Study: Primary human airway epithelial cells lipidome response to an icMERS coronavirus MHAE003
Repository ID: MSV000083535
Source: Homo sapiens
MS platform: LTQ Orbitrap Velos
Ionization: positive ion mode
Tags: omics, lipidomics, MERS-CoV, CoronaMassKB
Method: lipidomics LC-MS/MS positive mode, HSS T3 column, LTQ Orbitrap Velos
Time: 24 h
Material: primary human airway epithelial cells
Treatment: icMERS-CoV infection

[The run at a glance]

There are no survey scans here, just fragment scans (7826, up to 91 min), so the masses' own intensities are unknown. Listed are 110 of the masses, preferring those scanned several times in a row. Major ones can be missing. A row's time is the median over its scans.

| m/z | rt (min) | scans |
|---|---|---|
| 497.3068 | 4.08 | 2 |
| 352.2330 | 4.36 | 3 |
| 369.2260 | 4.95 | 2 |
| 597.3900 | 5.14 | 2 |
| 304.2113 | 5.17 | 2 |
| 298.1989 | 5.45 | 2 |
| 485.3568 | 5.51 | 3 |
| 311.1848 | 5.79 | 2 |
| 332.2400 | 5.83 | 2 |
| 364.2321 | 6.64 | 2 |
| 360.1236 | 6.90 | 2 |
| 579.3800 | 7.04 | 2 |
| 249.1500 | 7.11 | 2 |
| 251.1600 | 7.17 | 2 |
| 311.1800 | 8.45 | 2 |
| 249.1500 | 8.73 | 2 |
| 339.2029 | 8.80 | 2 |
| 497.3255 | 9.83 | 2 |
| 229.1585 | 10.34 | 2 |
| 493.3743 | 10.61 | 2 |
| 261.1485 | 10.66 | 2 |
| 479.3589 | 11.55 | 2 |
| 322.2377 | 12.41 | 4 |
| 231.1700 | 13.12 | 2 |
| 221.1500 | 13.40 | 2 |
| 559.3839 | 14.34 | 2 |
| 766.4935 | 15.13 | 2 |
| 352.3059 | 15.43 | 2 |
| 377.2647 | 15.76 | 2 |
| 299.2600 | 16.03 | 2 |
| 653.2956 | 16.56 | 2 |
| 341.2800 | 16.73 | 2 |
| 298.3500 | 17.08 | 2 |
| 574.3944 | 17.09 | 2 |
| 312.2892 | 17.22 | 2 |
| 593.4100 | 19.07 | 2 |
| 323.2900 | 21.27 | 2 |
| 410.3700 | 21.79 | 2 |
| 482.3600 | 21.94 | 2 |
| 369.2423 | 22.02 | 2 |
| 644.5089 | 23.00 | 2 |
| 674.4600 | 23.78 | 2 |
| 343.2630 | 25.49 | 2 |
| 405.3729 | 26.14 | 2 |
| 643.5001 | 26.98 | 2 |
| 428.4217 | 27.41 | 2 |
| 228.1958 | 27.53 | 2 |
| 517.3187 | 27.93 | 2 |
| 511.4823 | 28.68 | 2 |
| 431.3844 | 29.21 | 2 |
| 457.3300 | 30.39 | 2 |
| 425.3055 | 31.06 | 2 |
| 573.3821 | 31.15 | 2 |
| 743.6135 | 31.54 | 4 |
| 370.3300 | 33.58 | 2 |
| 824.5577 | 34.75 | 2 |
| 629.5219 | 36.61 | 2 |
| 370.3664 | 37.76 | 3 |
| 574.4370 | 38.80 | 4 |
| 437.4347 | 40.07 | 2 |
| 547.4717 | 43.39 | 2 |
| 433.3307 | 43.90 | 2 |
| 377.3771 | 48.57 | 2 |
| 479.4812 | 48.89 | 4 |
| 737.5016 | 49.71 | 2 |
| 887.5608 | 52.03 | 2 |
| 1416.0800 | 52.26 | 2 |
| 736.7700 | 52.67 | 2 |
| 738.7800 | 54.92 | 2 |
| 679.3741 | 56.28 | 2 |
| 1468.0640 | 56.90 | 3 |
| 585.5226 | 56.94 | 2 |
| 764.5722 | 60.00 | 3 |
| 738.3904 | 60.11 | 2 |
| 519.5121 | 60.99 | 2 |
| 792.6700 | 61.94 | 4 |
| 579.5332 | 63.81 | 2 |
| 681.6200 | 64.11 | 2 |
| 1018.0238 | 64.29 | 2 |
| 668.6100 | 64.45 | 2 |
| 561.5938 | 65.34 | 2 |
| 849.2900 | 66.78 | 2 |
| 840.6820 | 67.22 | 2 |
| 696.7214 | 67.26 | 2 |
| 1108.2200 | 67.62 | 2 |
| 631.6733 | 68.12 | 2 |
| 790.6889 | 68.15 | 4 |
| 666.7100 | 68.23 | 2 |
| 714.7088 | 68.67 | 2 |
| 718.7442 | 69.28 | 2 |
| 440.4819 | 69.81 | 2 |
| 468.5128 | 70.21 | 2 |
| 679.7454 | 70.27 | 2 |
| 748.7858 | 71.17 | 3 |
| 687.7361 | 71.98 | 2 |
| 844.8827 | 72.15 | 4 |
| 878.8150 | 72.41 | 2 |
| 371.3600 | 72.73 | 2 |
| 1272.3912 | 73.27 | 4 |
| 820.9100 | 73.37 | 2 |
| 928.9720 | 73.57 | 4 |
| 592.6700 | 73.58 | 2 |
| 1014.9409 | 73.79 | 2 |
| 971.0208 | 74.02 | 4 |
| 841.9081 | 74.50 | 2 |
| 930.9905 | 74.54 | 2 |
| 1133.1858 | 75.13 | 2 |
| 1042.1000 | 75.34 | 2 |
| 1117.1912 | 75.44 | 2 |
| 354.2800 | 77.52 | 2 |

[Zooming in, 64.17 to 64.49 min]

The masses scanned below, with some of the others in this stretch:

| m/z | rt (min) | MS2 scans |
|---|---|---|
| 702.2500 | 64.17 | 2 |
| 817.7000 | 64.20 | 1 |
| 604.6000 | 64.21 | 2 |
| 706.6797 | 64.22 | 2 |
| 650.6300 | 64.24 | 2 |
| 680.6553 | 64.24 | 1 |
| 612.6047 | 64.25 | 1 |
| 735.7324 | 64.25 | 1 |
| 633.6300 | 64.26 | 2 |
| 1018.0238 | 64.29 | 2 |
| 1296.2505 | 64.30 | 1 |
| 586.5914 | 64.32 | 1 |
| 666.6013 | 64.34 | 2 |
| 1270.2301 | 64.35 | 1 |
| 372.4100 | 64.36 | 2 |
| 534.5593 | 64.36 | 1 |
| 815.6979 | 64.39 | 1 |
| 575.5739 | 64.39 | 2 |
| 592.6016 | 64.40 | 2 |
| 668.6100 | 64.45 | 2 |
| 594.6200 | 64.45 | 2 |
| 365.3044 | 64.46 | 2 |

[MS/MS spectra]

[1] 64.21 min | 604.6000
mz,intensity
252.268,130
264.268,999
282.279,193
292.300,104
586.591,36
Cer 18:1;O2/22:0, C40H79NO3, [M+H-H2O]+; ceramide by its class-specific fragments. Double-bond positions are not determined.
Peaks: 292.300 C20H38N+; 282.279 C18H36NO+; 264.268 C18H34N+; 252.268 C17H34N+

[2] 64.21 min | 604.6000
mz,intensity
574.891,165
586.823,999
Composition C40H78NO2+; not identified further. This scan alone may not settle the call. Much of the strong signal is not assigned to this ion.

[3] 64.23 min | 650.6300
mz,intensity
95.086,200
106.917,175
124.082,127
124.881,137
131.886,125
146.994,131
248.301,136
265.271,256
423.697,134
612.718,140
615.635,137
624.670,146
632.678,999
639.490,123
Reads as inorganic or metal-containing ion.

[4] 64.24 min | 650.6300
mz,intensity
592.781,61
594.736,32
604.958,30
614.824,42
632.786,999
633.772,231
Reads as inorganic or metal-containing ion.

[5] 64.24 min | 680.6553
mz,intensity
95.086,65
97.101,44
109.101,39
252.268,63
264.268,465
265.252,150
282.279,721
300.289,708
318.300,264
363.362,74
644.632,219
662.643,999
A weak lead: Cer 43:1;O3, C43H85NO4, [M+H]+.
Peaks: 662.643 C43H84NO3+; 644.632 C43H82NO2+; 363.362 C25H47O+; 318.300 C18H40NO3+; 300.289 C18H38NO2+; 282.279 C18H36NO+; 265.252 C18H33O+; 264.268 C18H34N+; 252.268 C17H34N+; 97.101 C7H13+; 95.086 C7H11+

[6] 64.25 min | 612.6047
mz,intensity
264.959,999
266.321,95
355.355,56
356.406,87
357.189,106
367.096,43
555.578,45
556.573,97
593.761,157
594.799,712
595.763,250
Reads as inorganic or metal-containing ion.

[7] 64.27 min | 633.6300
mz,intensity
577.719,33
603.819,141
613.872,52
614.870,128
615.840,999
Reads as inorganic or metal-containing ion.

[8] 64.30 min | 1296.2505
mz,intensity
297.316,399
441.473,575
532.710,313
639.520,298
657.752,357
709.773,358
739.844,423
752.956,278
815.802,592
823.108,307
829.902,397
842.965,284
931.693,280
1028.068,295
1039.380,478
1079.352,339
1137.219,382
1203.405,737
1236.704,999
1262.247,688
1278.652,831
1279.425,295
Ion formula probably C84H163N2O6+. Another ion of the same compound would help confirm this. Much of the strong signal is not assigned to this ion.

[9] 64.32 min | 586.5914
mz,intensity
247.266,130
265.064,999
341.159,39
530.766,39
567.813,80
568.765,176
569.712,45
Ion formula probably C40H76NO+.

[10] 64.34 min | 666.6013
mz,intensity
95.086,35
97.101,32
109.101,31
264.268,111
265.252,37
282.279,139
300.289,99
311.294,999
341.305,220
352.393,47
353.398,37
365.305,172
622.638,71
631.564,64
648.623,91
Level 3: DG 18:0_20:2 | C41H76O5 | [M+NH4]+. Chain lengths come from the fragments; sn-positions and double-bond positions are open.
Peaks: 631.564 C41H75O4+; 365.305 C23H41O3+; 352.393 C24H50N+; 341.305 C21H41O3+; 311.294 C20H39O2+; 300.289 C18H38NO2+; 282.279 C18H36NO+; 264.268 C18H34N+

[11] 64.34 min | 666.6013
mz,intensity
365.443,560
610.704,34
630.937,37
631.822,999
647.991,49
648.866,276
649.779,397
Composition C41H80NO5+; not identified further. This scan alone may not settle the call. Much of the strong signal is not assigned to this ion.

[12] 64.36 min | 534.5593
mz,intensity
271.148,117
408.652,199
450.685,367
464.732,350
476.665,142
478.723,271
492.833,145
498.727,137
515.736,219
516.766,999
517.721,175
Ion formula probably C36H72NO+. This scan alone may not settle the call.

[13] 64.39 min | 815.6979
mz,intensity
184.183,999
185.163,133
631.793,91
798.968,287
A weak lead: SM 42:1;O2, C47H95N2O6P, [M+H]+.

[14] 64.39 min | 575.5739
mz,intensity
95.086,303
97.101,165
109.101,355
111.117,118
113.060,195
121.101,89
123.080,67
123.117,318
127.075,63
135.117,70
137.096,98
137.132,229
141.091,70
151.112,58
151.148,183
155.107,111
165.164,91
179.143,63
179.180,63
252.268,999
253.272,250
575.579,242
Ion formula probably C39H75O2+.
Peaks: 575.579 precursor; 179.180 C13H23+; 179.143 C12H19O+; 165.164 C12H21+; 155.107 C9H15O2+; 151.148 C11H19+; 151.112 C10H15O+; 141.091 C8H13O2+; 137.132 C10H17+; 137.096 C9H13O+; 135.117 C10H15+; 127.075 C7H11O2+; 123.117 C9H15+; 123.080 C8H11O+; 121.101 C9H13+; 113.060 C6H9O2+; 111.117 C8H15+; 109.101 C8H13+; 97.101 C7H13+; 95.086 C7H11+

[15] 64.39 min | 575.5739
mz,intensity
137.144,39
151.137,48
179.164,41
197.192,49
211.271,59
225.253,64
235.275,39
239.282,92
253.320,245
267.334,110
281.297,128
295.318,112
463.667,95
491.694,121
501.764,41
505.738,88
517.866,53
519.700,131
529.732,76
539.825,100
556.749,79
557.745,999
Composition C39H75O2+; not identified further. Another ion of the same compound would help confirm this. Much of the strong signal is not assigned to this ion.

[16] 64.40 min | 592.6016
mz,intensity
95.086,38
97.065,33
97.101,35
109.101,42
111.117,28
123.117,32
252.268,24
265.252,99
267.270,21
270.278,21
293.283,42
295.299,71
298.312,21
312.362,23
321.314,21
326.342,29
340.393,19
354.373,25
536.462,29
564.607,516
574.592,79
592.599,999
Composition C39H78NO2+; not identified further.
Peaks: 592.599 precursor; 574.592 C39H76NO+; 564.607 C38H78NO+; 354.373 C23H48NO+; 326.342 C21H44NO+; 321.314 C22H41O+; 312.362 C21H46N+; 298.312 C19H40NO+; 295.299 C20H39O+; 293.283 C20H37O+; 265.252 C18H33O+; 252.268 C17H34N+; 123.117 C9H15+; 111.117 C8H15+; 109.101 C8H13+; 97.101 C7H13+; 97.065 C6H9O+; 95.086 C7H11+

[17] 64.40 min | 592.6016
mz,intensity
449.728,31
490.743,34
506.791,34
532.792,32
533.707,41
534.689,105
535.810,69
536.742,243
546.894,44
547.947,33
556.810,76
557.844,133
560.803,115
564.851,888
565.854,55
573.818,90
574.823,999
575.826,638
Reads as inorganic or metal-containing ion.

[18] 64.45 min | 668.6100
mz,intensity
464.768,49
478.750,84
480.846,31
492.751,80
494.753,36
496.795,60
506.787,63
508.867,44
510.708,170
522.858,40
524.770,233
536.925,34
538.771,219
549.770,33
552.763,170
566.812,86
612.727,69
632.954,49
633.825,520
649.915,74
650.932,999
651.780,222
Reads as inorganic or metal-containing ion.

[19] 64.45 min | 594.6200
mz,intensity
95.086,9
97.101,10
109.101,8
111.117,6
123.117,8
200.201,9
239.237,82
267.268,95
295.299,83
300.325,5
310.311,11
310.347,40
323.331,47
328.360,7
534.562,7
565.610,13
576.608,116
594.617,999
Reads as inorganic or metal-containing ion. This scan alone may not settle the call.

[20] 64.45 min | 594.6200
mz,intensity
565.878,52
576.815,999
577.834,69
Reads as inorganic or metal-containing ion.

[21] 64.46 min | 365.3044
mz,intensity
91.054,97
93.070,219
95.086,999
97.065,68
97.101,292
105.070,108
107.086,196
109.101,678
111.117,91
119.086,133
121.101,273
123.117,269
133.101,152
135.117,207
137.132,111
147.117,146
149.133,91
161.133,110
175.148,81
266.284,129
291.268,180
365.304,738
A weak lead: MG 20:2, C23H42O4, [M+H-H2O]+.
Peaks: 365.304 precursor; 291.268 C20H35O+; 175.148 C13H19+; 161.133 C12H17+; 149.133 C11H17+; 147.117 C11H15+; 137.132 C10H17+; 135.117 C10H15+; 133.101 C10H13+; 123.117 C9H15+; 121.101 C9H13+; 119.086 C9H11+; 111.117 C8H15+; 109.101 C8H13+; 107.086 C8H11+; 105.070 C8H9+; 97.101 C7H13+; 97.065 C6H9O+; 95.086 C7H11+; 93.070 C7H9+; 91.054 C7H7+

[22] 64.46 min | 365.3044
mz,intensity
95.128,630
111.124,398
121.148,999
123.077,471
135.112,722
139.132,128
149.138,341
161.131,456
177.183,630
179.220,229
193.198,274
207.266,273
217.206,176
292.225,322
Composition C23H41O3+; not identified further. This scan alone may not settle the call. Much of the strong signal is not assigned to this ion.

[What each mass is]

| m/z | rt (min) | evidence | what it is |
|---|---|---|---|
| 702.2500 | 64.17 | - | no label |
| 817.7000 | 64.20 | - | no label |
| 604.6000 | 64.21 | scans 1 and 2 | Cer 18:1;O2/22:0, C40H79NO3 [M+H-H2O]+ |
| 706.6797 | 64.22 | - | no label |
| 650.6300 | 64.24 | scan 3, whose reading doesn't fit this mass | no label |
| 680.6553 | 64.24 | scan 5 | tentatively Cer 43:1;O3, C43H85NO4 [M+H]+ |
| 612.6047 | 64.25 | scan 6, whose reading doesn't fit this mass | no label |
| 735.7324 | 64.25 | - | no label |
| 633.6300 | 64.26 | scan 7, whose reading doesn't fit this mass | no label |
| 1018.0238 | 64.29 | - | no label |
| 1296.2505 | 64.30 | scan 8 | tentatively C84H163N2O6+ (the spectrum may be mixed) |
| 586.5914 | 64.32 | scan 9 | tentatively C40H76NO+ |
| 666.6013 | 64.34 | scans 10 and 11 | DG 18:0_20:2, C41H76O5 [M+NH4]+ |
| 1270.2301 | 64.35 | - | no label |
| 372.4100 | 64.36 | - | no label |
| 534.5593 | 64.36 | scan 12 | tentatively C36H72NO+ |
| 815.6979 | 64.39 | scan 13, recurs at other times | tentatively SM 42:1;O2, C47H95N2O6P [M+H]+ (perhaps background, or a peak's tail) |
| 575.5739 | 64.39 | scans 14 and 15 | tentatively C39H75O2+ |
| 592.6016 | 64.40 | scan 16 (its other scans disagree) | C39H78NO2+ |
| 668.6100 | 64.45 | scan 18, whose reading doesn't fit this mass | no label |
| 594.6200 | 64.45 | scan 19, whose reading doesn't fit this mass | no label |
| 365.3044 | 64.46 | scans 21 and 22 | tentatively MG 20:2, C23H42O4 [M+H-H2O]+ |